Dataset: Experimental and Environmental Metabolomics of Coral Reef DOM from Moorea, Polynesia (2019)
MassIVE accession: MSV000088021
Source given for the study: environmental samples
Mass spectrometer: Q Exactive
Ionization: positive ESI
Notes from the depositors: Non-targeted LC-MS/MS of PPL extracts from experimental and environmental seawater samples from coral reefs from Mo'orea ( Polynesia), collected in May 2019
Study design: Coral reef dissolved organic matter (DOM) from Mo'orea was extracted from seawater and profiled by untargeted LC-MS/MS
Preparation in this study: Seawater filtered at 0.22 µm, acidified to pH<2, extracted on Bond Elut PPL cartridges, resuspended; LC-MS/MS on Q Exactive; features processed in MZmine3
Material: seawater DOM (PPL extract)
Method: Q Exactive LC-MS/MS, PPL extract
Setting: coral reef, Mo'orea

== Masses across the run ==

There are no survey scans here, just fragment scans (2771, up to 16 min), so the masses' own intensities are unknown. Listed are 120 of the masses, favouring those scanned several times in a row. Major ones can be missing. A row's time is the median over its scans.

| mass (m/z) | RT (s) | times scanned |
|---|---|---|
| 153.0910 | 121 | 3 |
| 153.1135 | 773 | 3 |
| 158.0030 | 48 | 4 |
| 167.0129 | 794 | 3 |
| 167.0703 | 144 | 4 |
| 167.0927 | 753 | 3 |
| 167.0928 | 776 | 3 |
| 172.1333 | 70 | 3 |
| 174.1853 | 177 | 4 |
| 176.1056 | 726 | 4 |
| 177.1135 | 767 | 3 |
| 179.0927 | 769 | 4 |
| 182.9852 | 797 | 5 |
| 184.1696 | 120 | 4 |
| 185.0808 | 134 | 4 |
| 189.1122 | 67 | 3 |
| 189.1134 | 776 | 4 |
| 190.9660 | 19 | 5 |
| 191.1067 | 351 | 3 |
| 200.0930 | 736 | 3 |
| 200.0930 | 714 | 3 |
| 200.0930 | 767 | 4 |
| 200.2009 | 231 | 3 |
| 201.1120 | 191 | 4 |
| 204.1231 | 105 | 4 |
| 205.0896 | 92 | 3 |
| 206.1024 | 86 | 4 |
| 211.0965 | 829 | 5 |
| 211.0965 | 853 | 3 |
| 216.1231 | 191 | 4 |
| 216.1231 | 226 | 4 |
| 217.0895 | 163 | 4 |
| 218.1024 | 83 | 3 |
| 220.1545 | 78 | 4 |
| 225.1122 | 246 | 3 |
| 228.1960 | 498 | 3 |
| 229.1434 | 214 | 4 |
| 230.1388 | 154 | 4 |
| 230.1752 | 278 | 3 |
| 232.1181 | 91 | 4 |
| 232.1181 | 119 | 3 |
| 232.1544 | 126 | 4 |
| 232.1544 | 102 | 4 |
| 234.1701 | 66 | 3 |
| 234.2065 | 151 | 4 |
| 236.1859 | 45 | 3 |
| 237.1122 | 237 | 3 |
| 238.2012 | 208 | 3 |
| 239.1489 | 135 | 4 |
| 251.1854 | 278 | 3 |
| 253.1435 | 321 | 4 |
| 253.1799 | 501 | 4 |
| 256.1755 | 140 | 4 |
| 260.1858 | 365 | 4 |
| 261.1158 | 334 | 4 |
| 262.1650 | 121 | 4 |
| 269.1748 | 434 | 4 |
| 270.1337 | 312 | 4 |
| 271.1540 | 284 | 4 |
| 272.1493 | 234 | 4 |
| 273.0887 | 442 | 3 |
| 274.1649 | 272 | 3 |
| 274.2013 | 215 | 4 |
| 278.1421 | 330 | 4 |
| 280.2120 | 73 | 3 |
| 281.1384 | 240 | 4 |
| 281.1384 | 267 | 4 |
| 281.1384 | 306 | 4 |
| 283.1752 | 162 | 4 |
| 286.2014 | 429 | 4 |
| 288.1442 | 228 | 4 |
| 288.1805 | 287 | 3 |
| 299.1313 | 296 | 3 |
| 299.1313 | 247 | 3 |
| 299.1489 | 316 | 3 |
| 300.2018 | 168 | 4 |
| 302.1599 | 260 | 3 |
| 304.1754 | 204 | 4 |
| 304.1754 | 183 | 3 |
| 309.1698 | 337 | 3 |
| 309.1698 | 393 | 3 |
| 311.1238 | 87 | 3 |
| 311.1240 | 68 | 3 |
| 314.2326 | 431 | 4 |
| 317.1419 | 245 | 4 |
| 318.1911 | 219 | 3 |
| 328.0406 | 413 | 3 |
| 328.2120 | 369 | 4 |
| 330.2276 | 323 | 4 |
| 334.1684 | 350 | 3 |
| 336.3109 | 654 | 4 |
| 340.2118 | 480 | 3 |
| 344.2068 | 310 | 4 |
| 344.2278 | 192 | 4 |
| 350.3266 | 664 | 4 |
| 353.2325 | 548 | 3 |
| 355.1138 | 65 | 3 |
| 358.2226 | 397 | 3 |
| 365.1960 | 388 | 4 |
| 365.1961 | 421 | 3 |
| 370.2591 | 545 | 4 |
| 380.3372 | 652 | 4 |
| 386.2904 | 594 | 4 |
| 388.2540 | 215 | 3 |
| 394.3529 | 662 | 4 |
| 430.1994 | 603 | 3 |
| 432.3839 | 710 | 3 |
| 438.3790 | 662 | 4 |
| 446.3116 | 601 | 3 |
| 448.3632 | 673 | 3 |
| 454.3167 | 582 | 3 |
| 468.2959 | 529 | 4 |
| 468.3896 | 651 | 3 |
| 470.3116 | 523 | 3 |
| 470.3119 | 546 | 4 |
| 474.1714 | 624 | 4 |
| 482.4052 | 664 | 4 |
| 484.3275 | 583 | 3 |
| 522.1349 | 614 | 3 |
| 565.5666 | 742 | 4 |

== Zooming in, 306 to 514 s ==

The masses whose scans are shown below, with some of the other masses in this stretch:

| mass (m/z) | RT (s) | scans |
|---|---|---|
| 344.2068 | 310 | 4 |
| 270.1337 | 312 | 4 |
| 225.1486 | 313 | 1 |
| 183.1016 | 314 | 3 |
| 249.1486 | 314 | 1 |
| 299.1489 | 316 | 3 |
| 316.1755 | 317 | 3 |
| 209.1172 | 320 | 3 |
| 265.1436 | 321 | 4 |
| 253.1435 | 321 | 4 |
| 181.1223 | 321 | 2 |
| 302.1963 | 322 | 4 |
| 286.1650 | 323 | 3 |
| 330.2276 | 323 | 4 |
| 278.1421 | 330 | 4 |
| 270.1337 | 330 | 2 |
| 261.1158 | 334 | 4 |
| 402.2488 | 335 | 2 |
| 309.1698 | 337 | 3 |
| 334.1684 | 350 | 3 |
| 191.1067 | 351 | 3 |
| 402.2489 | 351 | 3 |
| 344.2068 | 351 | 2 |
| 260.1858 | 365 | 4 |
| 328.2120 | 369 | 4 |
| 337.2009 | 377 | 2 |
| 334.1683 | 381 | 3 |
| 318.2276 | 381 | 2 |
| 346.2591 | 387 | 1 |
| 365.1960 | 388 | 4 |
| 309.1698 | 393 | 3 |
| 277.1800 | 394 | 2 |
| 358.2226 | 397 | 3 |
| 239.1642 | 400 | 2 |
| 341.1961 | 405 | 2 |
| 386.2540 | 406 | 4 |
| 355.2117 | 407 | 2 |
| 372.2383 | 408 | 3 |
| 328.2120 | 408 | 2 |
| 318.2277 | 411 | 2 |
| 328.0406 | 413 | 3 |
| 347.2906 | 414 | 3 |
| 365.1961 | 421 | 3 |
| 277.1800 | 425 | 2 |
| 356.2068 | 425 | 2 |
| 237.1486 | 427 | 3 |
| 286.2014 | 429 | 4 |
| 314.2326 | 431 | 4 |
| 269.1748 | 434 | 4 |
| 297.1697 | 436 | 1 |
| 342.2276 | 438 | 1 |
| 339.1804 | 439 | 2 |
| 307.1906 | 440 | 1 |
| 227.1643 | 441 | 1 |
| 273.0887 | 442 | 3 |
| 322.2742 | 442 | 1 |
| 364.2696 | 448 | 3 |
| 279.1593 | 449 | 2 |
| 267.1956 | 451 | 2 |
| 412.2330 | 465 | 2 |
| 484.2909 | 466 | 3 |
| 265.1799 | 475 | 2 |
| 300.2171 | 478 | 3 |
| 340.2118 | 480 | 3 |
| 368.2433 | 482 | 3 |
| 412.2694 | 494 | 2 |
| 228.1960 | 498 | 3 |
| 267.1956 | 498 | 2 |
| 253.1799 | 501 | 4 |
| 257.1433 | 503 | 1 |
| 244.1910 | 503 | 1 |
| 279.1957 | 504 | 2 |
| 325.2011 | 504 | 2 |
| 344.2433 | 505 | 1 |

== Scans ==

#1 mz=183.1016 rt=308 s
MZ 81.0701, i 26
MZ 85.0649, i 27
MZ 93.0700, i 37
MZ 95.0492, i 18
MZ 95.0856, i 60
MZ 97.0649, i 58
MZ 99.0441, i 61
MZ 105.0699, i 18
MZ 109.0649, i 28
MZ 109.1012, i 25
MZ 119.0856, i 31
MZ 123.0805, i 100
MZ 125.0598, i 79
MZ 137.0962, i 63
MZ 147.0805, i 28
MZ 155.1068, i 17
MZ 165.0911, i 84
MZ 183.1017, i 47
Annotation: The ion is C10H15O3+. Estimated probability 0.97.
Fragment ions: 183.1017 C10H15O3+ (precursor); 165.0911 C10H13O2+ (H2O lost); 155.1068 C9H15O2+ (CO lost); 147.0805 C10H11O+ (2 H2O lost); 137.0962 C9H13O+ (CH2O2 lost); 125.0598 C7H9O2+ (C3H6O lost); 119.0856 C9H11+ (CH2O2 + H2O lost); 109.1012 C8H13+ (C2H2O3 lost); 109.0649 C7H9O+ (C3H6O2 lost); 105.0699 C8H9+ (C2H6O3 lost); 99.0441 C5H7O2+ (C5H8O lost); 97.0649 C6H9O+ (C4H6O2 lost); 95.0856 C7H11+ (C3H4O3 lost); 95.0492 C6H7O+ (C4H8O2 lost); 93.0700 C7H9+ (C3H6O3 lost); 85.0649 C5H9O+ (C5H6O2 lost); 81.0701 C6H9+

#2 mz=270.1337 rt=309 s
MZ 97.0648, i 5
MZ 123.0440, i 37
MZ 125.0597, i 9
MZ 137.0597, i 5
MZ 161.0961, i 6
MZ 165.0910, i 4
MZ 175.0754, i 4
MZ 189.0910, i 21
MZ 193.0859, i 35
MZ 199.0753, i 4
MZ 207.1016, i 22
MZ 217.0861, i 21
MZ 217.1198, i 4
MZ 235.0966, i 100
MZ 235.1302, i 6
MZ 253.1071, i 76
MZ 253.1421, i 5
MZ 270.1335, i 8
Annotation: Likely formula C13H16O5 ([M+NH4]+, ion C13H20NO5+). Estimated probability 1.00.
Fragment ions: 270.1335 C13H20NO5+ (precursor); 253.1071 C13H17O5+ (NH3 lost); 235.0966 C13H15O4+ (H2O + NH3 lost); 217.0861 C13H13O3+ (2 H2O + NH3 lost); 207.1016 C12H15O3+ (CH5NO2 lost); 199.0753 C13H11O2+; 193.0859 C11H13O3+ (C2H7NO2 lost); 189.0910 C12H13O2+; 161.0961 C11H13O+; 137.0597 C8H9O2+; 125.0597 C7H9O2+; 123.0440 C7H7O2+; 97.0648 C6H9O+

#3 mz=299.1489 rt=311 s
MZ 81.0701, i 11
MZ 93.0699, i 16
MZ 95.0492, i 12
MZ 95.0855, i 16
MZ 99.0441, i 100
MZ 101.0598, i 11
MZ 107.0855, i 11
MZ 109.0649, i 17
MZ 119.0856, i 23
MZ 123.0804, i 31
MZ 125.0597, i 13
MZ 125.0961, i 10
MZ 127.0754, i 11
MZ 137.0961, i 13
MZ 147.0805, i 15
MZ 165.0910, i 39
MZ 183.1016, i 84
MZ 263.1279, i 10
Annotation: Likely formula C15H22O6 ([M+H]+, ion C15H23O6+). Estimated probability 0.94.
Fragment ions: 263.1279 C15H19O4+ (2 H2O lost); 183.1016 C10H15O3+; 165.0910 C10H13O2+; 147.0805 C10H11O+; 137.0961 C9H13O+; 127.0754 C7H11O2+; 125.0961 C8H13O+; 125.0597 C7H9O2+; 119.0856 C9H11+; 109.0649 C7H9O+; 107.0855 C8H11+; 101.0598 C5H9O2+; 99.0441 C5H7O2+; 95.0855 C7H11+; 95.0492 C6H7O+; 93.0699 C7H9+; 81.0701 C6H9+

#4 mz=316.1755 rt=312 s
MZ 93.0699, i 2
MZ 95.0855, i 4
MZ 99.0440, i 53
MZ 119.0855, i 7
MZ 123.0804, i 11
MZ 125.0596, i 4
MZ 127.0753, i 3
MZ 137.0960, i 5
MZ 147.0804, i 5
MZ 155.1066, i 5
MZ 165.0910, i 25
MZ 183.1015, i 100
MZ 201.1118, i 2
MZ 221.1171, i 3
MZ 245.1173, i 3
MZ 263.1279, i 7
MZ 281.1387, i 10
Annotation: The ion is C15H26NO6+. Estimated probability 1.00.
Fragment ions: 281.1387 C15H21O5+ (H2O + NH3 lost); 263.1279 C15H19O4+ (2 H2O + NH3 lost); 183.1015 C10H15O3+; 165.0910 C10H13O2+; 155.1066 C9H15O2+; 147.0804 C10H11O+; 137.0960 C9H13O+; 125.0596 C7H9O2+; 119.0855 C9H11+; 99.0440 C5H7O2+

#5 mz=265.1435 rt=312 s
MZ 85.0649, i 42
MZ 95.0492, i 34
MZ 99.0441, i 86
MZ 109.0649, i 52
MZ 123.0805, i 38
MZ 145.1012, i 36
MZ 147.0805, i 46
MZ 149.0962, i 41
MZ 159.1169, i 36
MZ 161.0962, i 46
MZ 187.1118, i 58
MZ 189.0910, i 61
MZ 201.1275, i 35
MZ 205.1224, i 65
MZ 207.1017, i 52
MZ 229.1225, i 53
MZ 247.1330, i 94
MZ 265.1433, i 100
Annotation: The ion is C15H21O4+. Estimated probability 1.00.
Fragment ions: 265.1433 C15H21O4+ (precursor); 247.1330 C15H19O3+ (H2O lost); 229.1225 C15H17O2+ (2 H2O lost); 207.1017 C12H15O3+ (C3H6O lost); 205.1224 C13H17O2+ (C2H4O2 lost); 201.1275 C14H17O+ (CH2O2 + H2O lost); 189.0910 C12H13O2+ (C3H8O2 lost); 187.1118 C13H15O+ (C2H6O3 lost); 161.0962 C11H13O+; 159.1169 C12H15+; 147.0805 C10H11O+; 109.0649 C7H9O+; 99.0441 C5H7O2+; 95.0492 C6H7O+; 85.0649 C5H9O+

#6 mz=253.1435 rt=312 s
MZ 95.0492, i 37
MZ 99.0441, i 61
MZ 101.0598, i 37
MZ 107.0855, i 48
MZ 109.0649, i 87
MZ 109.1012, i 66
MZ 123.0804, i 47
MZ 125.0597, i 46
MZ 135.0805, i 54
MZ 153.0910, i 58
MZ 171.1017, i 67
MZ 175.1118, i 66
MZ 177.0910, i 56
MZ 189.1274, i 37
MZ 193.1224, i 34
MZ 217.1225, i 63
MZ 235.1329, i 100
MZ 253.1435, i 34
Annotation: The ion is C14H21O4+. Estimated probability 1.00.
Fragment ions: 253.1435 C14H21O4+ (precursor); 235.1329 C14H19O3+ (H2O lost); 217.1225 C14H17O2+ (2 H2O lost); 193.1224 C12H17O2+ (C2H4O2 lost); 189.1274 C13H17O+ (CH2O2 + H2O lost); 177.0910 C11H13O2+ (C3H8O2 lost); 175.1118 C12H15O+ (C2H6O3 lost); 171.1017 C9H15O3+ (C5H6O lost); 153.0910 C9H13O2+; 125.0597 C7H9O2+; 109.1012 C8H13+; 109.0649 C7H9O+; 107.0855 C8H11+; 101.0598 C5H9O2+; 99.0441 C5H7O2+; 95.0492 C6H7O+

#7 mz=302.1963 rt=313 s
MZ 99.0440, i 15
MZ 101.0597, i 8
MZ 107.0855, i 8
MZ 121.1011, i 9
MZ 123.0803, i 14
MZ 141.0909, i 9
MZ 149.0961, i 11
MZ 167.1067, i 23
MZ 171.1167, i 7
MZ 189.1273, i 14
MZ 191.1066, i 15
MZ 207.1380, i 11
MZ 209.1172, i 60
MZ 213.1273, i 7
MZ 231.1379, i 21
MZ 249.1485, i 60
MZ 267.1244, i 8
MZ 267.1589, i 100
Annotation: The ion is C15H28NO5+. Estimated probability 1.00.
Fragment ions: 267.1589 C15H23O4+ (H2O + NH3 lost); 249.1485 C15H21O3+ (2 H2O + NH3 lost); 231.1379 C15H19O2+; 213.1273 C15H17O+; 209.1172 C12H17O3+; 207.1380 C13H19O2+; 191.1066 C12H15O2+; 189.1273 C13H17O+; 171.1167 C13H15+; 167.1067 C10H15O2+; 141.0909 C8H13O2+; 107.0855 C8H11+; 101.0597 C5H9O2+; 99.0440 C5H7O2+

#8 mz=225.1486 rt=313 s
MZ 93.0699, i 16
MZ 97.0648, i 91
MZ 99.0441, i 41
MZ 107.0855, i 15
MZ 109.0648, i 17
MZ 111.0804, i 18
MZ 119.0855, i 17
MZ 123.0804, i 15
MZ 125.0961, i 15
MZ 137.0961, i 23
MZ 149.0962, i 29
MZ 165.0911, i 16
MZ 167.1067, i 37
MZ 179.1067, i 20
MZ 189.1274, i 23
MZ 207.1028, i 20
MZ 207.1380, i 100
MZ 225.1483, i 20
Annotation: Likely formula C13H20O3 ([M+H]+, ion C13H21O3+). Estimated probability 0.88.
Fragment ions: 225.1483 C13H21O3+ (precursor); 207.1380 C13H19O2+ (H2O lost); 189.1274 C13H17O+ (2 H2O lost); 179.1067 C11H15O2+ (C2H6O lost); 167.1067 C10H15O2+ (C3H6O lost); 165.0911 C10H13O2+ (C3H8O lost); 137.0961 C9H13O+ (C4H8O2 lost); 125.0961 C8H13O+; 119.0855 C9H11+; 111.0804 C7H11O+; 109.0648 C7H9O+; 107.0855 C8H11+; 99.0441 C5H7O2+; 97.0648 C6H9O+; 93.0699 C7H9+

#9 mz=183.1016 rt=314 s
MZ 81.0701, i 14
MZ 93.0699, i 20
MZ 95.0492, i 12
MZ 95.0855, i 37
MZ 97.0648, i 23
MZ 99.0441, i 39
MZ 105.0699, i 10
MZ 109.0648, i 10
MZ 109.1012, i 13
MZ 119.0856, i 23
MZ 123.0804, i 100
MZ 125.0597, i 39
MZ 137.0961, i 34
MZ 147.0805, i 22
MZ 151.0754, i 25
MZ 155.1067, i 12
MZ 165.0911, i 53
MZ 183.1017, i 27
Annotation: The ion is C10H15O3+. Estimated probability 1.00.
Fragment ions: 183.1017 C10H15O3+ (precursor); 165.0911 C10H13O2+ (H2O lost); 155.1067 C9H15O2+ (CO lost); 151.0754 C9H11O2+ (CH4O lost); 147.0805 C10H11O+ (2 H2O lost); 137.0961 C9H13O+ (CH2O2 lost); 125.0597 C7H9O2+ (C3H6O lost); 119.0856 C9H11+ (CH2O2 + H2O lost); 109.1012 C8H13+ (C2H2O3 lost); 109.0648 C7H9O+ (C3H6O2 lost); 105.0699 C8H9+ (C2H6O3 lost); 99.0441 C5H7O2+ (C5H8O lost); 97.0648 C6H9O+ (C4H6O2 lost); 95.0855 C7H11+ (C3H4O3 lost); 95.0492 C6H7O+ (C4H8O2 lost); 93.0699 C7H9+ (C3H6O3 lost); 81.0701 C6H9+

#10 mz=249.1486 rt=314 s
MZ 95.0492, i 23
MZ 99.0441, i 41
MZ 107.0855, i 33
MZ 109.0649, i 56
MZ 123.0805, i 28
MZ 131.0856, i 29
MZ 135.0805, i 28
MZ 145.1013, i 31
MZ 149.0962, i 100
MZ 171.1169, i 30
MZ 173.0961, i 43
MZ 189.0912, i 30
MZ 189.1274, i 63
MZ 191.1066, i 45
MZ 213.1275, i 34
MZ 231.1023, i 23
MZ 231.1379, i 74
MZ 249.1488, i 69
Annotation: The ion is C15H21O3+. Estimated probability 1.00.
Fragment ions: 249.1488 C15H21O3+ (precursor); 231.1379 C15H19O2+ (H2O lost); 213.1275 C15H17O+ (2 H2O lost); 191.1066 C12H15O2+ (C3H6O lost); 189.1274 C13H17O+ (C2H4O2 lost); 189.0912 C12H13O2+ (C3H8O lost); 173.0961 C12H13O+ (C3H8O2 lost); 171.1169 C13H15+ (C2H6O3 lost); 131.0856 C10H11+; 109.0649 C7H9O+; 107.0855 C8H11+; 99.0441 C5H7O2+; 95.0492 C6H7O+

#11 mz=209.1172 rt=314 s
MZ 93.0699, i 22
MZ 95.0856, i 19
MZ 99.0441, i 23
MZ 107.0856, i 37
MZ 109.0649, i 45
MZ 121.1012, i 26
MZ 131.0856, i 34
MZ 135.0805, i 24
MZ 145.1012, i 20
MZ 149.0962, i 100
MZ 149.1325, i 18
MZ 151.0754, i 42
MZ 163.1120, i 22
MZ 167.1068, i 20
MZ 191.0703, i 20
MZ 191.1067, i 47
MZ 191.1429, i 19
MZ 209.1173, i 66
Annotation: The ion is C12H17O3+. Estimated probability 1.00.
Fragment ions: 209.1173 C12H17O3+ (precursor); 191.1067 C12H15O2+ (H2O lost); 167.1068 C10H15O2+ (C2H2O lost); 163.1120 C11H15O+ (CH2O2 lost); 151.0754 C9H11O2+ (C3H6O lost); 131.0856 C10H11+ (C2H6O3 lost); 109.0649 C7H9O+; 107.0856 C8H11+; 99.0441 C5H7O2+; 95.0856 C7H11+; 93.0699 C7H9+

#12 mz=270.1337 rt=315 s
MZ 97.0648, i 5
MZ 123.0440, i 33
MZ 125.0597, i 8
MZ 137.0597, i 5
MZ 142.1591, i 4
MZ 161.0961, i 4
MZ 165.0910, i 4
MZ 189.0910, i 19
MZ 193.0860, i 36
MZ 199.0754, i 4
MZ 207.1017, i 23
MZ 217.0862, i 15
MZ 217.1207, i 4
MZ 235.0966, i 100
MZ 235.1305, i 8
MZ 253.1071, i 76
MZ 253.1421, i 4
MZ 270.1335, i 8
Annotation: Likely formula C13H16O5 ([M+NH4]+, ion C13H20NO5+). Estimated probability 1.00.
Fragment ions: 270.1335 C13H20NO5+ (precursor); 253.1071 C13H17O5+ (NH3 lost); 235.0966 C13H15O4+ (H2O + NH3 lost); 217.0862 C13H13O3+ (2 H2O + NH3 lost); 207.1017 C12H15O3+ (CH5NO2 lost); 199.0754 C13H11O2+; 193.0860 C11H13O3+ (C2H7NO2 lost); 189.0910 C12H13O2+; 165.0910 C10H13O2+; 161.0961 C11H13O+; 137.0597 C8H9O2+; 125.0597 C7H9O2+; 123.0440 C7H7O2+; 97.0648 C6H9O+

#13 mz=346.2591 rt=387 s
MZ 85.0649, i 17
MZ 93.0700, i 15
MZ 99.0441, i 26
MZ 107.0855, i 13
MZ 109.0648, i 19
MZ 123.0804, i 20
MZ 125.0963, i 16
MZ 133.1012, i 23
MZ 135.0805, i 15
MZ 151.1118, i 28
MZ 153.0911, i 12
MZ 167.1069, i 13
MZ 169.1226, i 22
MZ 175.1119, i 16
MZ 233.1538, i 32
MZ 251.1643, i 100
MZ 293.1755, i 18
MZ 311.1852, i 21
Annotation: Likely formula C18H32O5 ([M+NH4]+, ion C18H36NO5+). This scan alone may not settle the call. Estimated probability 0.79.
Fragment ions: 251.1643 C15H23O3+; 233.1538 C15H21O2+; 175.1119 C12H15O+; 169.1226 C10H17O2+; 167.1069 C10H15O2+; 153.0911 C9H13O2+; 151.1118 C10H15O+; 125.0963 C8H13O+; 109.0648 C7H9O+; 107.0855 C8H11+; 99.0441 C5H7O2+; 93.0700 C7H9+; 85.0649 C5H9O+

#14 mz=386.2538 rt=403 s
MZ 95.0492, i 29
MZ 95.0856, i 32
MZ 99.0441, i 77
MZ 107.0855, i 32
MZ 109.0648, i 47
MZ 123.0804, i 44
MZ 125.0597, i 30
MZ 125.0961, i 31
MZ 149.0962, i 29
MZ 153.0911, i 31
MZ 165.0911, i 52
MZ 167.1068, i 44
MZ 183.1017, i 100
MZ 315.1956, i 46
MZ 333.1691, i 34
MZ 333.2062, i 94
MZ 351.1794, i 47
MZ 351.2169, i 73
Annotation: Tentative composition C20H36NO6+. Estimated probability 0.85.
Fragment ions: 351.2169 C20H31O5+ (H2O + NH3 lost); 333.2062 C20H29O4+ (2 H2O + NH3 lost); 315.1956 C20H27O3+; 183.1017 C10H15O3+; 167.1068 C10H15O2+; 165.0911 C10H13O2+; 153.0911 C9H13O2+; 125.0961 C8H13O+; 125.0597 C7H9O2+; 109.0648 C7H9O+; 107.0855 C8H11+; 99.0441 C5H7O2+; 95.0856 C7H11+; 95.0492 C6H7O+

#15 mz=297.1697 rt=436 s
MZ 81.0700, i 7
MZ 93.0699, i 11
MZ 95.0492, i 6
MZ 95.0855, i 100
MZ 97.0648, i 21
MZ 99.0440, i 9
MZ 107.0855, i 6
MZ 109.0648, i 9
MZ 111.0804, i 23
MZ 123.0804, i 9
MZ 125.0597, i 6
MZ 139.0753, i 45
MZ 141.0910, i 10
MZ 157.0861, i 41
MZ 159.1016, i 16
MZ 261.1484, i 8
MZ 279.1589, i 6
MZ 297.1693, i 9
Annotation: The ion is C16H25O5+. Estimated probability 1.00.
Fragment ions: 297.1693 C16H25O5+ (precursor); 279.1589 C16H23O4+ (H2O lost); 261.1484 C16H21O3+ (2 H2O lost); 159.1016 C8H15O3+; 157.0861 C8H13O3+; 141.0910 C8H13O2+; 139.0753 C8H11O2+; 125.0597 C7H9O2+; 111.0804 C7H11O+; 109.0648 C7H9O+; 107.0855 C8H11+; 99.0440 C5H7O2+; 97.0648 C6H9O+; 95.0855 C7H11+; 95.0492 C6H7O+; 93.0699 C7H9+; 81.0700 C6H9+

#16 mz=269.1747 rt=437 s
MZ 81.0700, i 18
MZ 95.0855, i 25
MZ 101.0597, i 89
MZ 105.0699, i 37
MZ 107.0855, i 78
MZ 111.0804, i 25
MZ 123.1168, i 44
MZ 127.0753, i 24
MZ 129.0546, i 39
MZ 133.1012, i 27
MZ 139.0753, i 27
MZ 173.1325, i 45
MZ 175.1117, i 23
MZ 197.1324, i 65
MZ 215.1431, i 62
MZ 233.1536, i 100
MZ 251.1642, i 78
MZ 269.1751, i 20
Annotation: The ion is C15H25O4+. Estimated probability 1.00.
Fragment ions: 269.1751 C15H25O4+ (precursor); 251.1642 C15H23O3+ (H2O lost); 233.1536 C15H21O2+ (2 H2O lost); 215.1431 C15H19O+ (3 H2O lost); 197.1324 C15H17+; 175.1117 C12H15O+; 173.1325 C13H17+; 139.0753 C8H11O2+; 129.0546 C6H9O3+; 127.0753 C7H11O2+; 123.1168 C9H15+; 111.0804 C7H11O+; 107.0855 C8H11+; 105.0699 C8H9+; 101.0597 C5H9O2+; 95.0855 C7H11+; 81.0700 C6H9+

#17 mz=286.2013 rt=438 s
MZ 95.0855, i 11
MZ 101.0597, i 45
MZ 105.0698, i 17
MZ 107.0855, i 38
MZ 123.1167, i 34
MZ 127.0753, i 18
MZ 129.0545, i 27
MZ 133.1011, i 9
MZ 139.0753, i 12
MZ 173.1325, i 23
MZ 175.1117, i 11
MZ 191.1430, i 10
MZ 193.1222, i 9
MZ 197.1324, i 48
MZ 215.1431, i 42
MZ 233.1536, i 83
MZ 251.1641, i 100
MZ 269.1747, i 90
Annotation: Likely formula C15H24O4 ([M+NH4]+, ion C15H28NO4+). Estimated probability 0.98.
Fragment ions: 269.1747 C15H25O4+ (NH3 lost); 251.1641 C15H23O3+ (H2O + NH3 lost); 233.1536 C15H21O2+ (2 H2O + NH3 lost); 215.1431 C15H19O+; 197.1324 C15H17+; 193.1222 C12H17O2+; 191.1430 C13H19O+; 175.1117 C12H15O+; 173.1325 C13H17+; 139.0753 C8H11O2+; 129.0545 C6H9O3+; 127.0753 C7H11O2+; 123.1167 C9H15+; 107.0855 C8H11+; 105.0698 C8H9+; 101.0597 C5H9O2+; 95.0855 C7H11+

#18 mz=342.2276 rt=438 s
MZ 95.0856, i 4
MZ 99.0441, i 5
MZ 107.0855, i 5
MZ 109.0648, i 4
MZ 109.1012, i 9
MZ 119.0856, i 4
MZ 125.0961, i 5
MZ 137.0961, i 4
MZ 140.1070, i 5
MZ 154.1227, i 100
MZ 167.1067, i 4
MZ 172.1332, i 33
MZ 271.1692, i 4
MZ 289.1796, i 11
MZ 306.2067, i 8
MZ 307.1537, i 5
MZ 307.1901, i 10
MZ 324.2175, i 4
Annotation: The ion is C18H32NO5+. Estimated probability 0.98.
Fragment ions: 307.1901 C18H27O4+ (H2O + NH3 lost); 306.2067 C18H28NO3+ (2 H2O lost); 289.1796 C18H25O3+ (2 H2O + NH3 lost); 172.1332 C9H18NO2+; 154.1227 C9H16NO+; 140.1070 C8H14NO+; 137.0961 C9H13O+; 125.0961 C8H13O+; 109.1012 C8H13+; 109.0648 C7H9O+; 107.0855 C8H11+; 99.0441 C5H7O2+

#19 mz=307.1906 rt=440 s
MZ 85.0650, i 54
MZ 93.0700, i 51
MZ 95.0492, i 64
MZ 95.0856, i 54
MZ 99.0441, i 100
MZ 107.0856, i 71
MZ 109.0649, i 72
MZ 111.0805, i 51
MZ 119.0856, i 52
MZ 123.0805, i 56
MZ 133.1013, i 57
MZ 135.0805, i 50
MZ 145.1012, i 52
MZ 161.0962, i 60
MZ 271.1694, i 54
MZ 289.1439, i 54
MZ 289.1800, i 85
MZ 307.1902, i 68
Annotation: The ion is C18H27O4+. Estimated probability 0.97.
Fragment ions: 307.1902 C18H27O4+ (precursor); 289.1800 C18H25O3+ (H2O lost); 271.1694 C18H23O2+ (2 H2O lost); 161.0962 C11H13O+; 119.0856 C9H11+; 111.0805 C7H11O+; 109.0649 C7H9O+; 107.0856 C8H11+; 99.0441 C5H7O2+; 95.0856 C7H11+; 95.0492 C6H7O+; 93.0700 C7H9+; 85.0650 C5H9O+

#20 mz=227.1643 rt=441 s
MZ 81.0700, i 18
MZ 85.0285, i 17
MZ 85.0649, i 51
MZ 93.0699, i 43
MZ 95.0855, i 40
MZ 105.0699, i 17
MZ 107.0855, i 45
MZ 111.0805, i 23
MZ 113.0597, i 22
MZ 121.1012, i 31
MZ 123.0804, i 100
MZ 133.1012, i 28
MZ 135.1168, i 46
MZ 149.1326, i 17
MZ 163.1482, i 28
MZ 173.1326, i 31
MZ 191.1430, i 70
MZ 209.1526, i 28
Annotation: The ion is C13H23O3+. Estimated probability 1.00.
Fragment ions: 191.1430 C13H19O+ (2 H2O lost); 173.1326 C13H17+ (3 H2O lost); 163.1482 C12H19+ (CH2O2 + H2O lost); 149.1326 C11H17+ (C2H6O3 lost); 135.1168 C10H15+ (C3H8O3 lost); 113.0597 C6H9O2+; 111.0805 C7H11O+; 107.0855 C8H11+; 105.0699 C8H9+; 95.0855 C7H11+; 93.0699 C7H9+; 85.0649 C5H9O+; 85.0285 C4H5O2+; 81.0700 C6H9+

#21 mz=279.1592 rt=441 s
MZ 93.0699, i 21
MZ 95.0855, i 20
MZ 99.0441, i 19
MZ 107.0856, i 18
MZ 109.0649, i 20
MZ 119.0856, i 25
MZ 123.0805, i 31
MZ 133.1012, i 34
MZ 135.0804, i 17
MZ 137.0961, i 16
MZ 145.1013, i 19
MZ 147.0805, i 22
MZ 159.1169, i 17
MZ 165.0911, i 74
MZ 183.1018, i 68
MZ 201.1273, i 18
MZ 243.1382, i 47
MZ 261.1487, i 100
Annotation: The ion is C16H23O4+. Estimated probability 1.00.
Fragment ions: 261.1487 C16H21O3+ (H2O lost); 243.1382 C16H19O2+ (2 H2O lost); 201.1273 C14H17O+ (C2H6O3 lost); 183.1018 C10H15O3+ (C6H8O lost); 165.0911 C10H13O2+; 159.1169 C12H15+; 147.0805 C10H11O+; 137.0961 C9H13O+; 119.0856 C9H11+; 109.0649 C7H9O+; 107.0856 C8H11+; 99.0441 C5H7O2+; 95.0855 C7H11+; 93.0699 C7H9+

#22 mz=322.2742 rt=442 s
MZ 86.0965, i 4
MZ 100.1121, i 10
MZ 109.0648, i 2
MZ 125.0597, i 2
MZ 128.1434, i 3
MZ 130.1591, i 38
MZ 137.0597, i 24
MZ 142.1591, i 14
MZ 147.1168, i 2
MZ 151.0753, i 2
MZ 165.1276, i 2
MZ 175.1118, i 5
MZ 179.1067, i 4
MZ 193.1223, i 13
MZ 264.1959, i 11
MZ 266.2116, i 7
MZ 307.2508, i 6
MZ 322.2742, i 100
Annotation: The ion is C20H36NO2+. Estimated probability 1.00.
Fragment ions: 322.2742 C20H36NO2+ (precursor); 307.2508 C19H33NO2+•; 266.2116 C16H28NO2+ (C4H8 lost); 264.1959 C16H26NO2+ (C4H10 lost); 193.1223 C12H17O2+; 179.1067 C11H15O2+; 175.1118 C12H15O+; 165.1276 C11H17O+; 151.0753 C9H11O2+; 147.1168 C11H15+; 142.1591 C9H20N+; 137.0597 C8H9O2+; 130.1591 C8H20N+; 128.1434 C8H18N+; 125.0597 C7H9O2+; 109.0648 C7H9O+; 100.1121 C6H14N+; 86.0965 C5H12N+

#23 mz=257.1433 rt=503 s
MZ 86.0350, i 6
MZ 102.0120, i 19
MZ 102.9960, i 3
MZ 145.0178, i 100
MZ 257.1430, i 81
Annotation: Likely formula C11H20N4OS ([M+H]+, ion C11H21N4OS+). Estimated probability 0.99.

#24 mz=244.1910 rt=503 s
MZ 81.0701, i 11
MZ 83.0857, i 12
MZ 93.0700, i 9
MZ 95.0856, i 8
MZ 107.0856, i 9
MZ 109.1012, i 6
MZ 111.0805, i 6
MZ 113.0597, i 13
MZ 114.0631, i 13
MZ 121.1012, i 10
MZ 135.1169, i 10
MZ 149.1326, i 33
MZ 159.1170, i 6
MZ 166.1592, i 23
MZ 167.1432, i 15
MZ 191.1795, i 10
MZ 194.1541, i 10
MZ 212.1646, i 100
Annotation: Likely formula C13H25NO3 ([M+H]+, ion C13H26NO3+). Estimated probability 0.98. Class: Fatty Acyls.
Fragment ions: 212.1646 C12H22NO2+ (CH4O lost); 194.1541 C12H20NO+; 167.1432 C11H19O+ (C2H7NO2 lost); 166.1592 C11H20N+ (C2H6O3 lost); 159.1170 C12H15+; 149.1326 C11H17+; 135.1169 C10H15+; 113.0597 C6H9O2+; 111.0805 C7H11O+; 109.1012 C8H13+; 107.0856 C8H11+; 95.0856 C7H11+; 93.0700 C7H9+; 83.0857 C6H11+; 81.0701 C6H9+

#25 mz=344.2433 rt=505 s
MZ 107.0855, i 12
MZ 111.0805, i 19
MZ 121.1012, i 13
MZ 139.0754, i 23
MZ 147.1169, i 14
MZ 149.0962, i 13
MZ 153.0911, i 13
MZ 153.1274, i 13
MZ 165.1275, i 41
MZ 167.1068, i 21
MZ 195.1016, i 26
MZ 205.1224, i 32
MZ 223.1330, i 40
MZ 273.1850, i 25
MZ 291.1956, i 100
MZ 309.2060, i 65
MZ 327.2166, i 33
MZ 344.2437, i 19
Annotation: Likely formula C18H30O5 ([M+NH4]+, ion C18H34NO5+). Estimated probability 0.99.
Fragment ions: 344.2437 C18H34NO5+ (precursor); 327.2166 C18H31O5+ (NH3 lost); 309.2060 C18H29O4+ (H2O + NH3 lost); 291.1956 C18H27O3+ (2 H2O + NH3 lost); 273.1850 C18H25O2+; 167.1068 C10H15O2+; 165.1275 C11H17O+; 153.1274 C10H17O+; 153.0911 C9H13O2+; 147.1169 C11H15+; 139.0754 C8H11O2+; 111.0805 C7H11O+; 107.0855 C8H11+

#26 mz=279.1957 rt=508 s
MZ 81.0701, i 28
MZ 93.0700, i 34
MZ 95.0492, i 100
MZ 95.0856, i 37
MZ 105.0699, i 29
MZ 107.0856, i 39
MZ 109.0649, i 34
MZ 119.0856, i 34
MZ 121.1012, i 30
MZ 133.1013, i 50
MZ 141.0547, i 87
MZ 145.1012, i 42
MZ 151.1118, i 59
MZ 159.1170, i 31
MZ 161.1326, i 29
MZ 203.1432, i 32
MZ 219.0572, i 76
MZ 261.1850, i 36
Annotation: The ion is C17H27O3+. Estimated probability 1.00.
Fragment ions: 261.1850 C17H25O2+ (H2O lost); 203.1432 C14H19O+ (C3H8O2 lost); 161.1326 C12H17+; 159.1170 C12H15+; 151.1118 C10H15O+; 141.0547 C7H9O3+; 119.0856 C9H11+; 109.0649 C7H9O+; 107.0856 C8H11+; 105.0699 C8H9+; 95.0856 C7H11+; 95.0492 C6H7O+; 93.0700 C7H9+; 81.0701 C6H9+

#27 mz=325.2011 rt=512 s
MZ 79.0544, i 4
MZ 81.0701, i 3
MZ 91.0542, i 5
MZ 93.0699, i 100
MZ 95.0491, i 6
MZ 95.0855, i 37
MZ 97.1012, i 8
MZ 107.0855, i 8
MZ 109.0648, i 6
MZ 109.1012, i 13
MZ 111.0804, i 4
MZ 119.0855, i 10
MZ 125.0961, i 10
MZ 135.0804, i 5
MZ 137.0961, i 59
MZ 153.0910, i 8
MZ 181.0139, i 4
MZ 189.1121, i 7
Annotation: The ion is C18H29O5+. Estimated probability 1.00.
Fragment ions: 189.1121 C9H17O4+; 153.0910 C9H13O2+; 137.0961 C9H13O+; 125.0961 C8H13O+; 119.0855 C9H11+; 109.1012 C8H13+; 109.0648 C7H9O+; 107.0855 C8H11+; 97.1012 C7H13+; 95.0855 C7H11+; 95.0491 C6H7O+; 93.0699 C7H9+; 91.0542 C7H7+; 79.0544 C6H7+

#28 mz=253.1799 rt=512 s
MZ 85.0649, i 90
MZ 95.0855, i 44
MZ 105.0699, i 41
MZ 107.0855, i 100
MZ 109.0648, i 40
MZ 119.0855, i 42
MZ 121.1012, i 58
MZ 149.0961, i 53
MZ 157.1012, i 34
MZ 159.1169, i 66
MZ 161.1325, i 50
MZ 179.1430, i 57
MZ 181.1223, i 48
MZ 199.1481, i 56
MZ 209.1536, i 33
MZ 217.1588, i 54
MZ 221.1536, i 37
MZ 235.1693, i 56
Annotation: The ion is C15H25O3+. Estimated probability 1.00.
Fragment ions: 235.1693 C15H23O2+ (H2O lost); 221.1536 C14H21O2+ (CH4O lost); 217.1588 C15H21O+ (2 H2O lost); 209.1536 C13H21O2+ (C2H4O lost); 199.1481 C15H19+ (3 H2O lost); 181.1223 C11H17O2+ (C4H8O lost); 179.1430 C12H19O+ (C3H6O2 lost); 161.1325 C12H17+ (C3H8O3 lost); 159.1169 C12H15+; 157.1012 C12H13+; 119.0855 C9H11+; 109.0648 C7H9O+; 107.0855 C8H11+; 105.0699 C8H9+; 95.0855 C7H11+; 85.0649 C5H9O+

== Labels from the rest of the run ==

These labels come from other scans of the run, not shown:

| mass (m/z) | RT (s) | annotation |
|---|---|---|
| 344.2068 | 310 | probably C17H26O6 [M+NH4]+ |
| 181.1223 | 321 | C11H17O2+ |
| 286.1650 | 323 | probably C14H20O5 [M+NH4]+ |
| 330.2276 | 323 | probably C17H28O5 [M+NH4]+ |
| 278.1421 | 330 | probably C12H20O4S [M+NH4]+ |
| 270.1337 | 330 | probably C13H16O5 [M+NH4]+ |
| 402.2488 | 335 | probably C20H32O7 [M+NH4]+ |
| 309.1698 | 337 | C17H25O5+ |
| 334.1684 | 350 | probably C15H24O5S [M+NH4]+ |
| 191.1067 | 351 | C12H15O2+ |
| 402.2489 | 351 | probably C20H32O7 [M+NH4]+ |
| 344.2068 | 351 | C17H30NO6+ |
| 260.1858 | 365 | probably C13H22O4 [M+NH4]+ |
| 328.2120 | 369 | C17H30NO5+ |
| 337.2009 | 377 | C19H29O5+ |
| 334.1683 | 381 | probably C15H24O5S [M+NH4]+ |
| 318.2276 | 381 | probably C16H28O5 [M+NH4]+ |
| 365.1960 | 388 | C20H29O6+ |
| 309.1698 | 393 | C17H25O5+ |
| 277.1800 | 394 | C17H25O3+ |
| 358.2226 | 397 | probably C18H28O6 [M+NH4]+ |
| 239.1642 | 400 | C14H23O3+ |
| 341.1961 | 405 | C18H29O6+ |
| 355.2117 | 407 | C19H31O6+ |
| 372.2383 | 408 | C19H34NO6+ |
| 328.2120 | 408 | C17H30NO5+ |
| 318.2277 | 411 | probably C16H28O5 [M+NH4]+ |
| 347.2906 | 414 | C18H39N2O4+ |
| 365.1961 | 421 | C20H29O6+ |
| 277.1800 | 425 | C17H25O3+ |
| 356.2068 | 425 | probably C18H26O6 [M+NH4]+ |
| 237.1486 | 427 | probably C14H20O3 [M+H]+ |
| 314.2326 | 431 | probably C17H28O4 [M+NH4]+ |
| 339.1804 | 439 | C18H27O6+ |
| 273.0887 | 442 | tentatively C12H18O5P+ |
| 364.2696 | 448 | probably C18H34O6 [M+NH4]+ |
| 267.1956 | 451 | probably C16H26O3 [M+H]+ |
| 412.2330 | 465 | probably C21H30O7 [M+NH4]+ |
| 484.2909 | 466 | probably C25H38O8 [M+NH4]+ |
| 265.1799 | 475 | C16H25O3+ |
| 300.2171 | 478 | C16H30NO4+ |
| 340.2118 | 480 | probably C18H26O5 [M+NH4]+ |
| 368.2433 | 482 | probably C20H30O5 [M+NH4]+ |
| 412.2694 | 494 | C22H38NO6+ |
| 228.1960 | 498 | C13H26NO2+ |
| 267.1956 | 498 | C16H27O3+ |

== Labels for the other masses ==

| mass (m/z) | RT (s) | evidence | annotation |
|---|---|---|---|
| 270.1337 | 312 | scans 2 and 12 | probably C13H16O5 [M+NH4]+ |
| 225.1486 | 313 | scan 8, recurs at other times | probably C13H20O3 [M+H]+ (perhaps background, or a peak's tail) |
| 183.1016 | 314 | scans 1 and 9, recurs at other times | C10H15O3+ (perhaps background, or a peak's tail) |
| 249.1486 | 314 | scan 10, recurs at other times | C15H21O3+ (perhaps background, or a peak's tail) |
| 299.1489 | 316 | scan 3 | probably C15H22O6 [M+H]+ |
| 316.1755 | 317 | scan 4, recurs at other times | C15H26NO6+ (perhaps background, or a peak's tail) |
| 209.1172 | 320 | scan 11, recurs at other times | C12H17O3+ (perhaps background, or a peak's tail) |
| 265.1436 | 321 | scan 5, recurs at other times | C15H21O4+ (perhaps background, or a peak's tail) |
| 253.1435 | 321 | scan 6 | C14H21O4+ |
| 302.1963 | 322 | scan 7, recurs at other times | C15H28NO5+ (perhaps background, or a peak's tail) |
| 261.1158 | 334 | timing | probably [M+H]+ of the molecule that gives 278.1421 (C12H20O4S) |
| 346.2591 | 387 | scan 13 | probably C18H32O5 [M+NH4]+ |
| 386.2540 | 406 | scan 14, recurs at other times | tentatively C20H36NO6+ (perhaps background, or a peak's tail) |
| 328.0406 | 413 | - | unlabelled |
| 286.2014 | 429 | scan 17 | probably C15H24O4 [M+NH4]+ |
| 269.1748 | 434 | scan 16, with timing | probably [M+H]+ of the molecule that gives 286.2014 (C15H24O4) |
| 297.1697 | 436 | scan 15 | C16H25O5+ |
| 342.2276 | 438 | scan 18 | C18H32NO5+ |
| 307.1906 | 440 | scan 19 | C18H27O4+ |
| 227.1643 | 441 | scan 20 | C13H23O3+ |
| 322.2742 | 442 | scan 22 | C20H36NO2+ |
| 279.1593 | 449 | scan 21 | C16H23O4+ |
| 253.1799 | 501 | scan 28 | C15H25O3+ |
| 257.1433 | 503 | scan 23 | probably C11H20N4OS [M+H]+ |
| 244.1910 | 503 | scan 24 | probably C13H25NO3 [M+H]+ |
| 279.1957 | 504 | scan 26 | C17H27O3+ |
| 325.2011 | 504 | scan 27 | C18H29O5+ |
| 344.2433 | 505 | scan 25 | probably C18H30O5 [M+NH4]+ |

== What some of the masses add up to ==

- At 330 s, 2 masses probably come from one molecule, C12H20O4S: 278.1421 [M+NH4]+ and 261.1158 [M+H]+.
- At 429 s, 2 masses probably come from one molecule, C15H24O4: 286.2014 [M+NH4]+ and 269.1748 [M+H]+.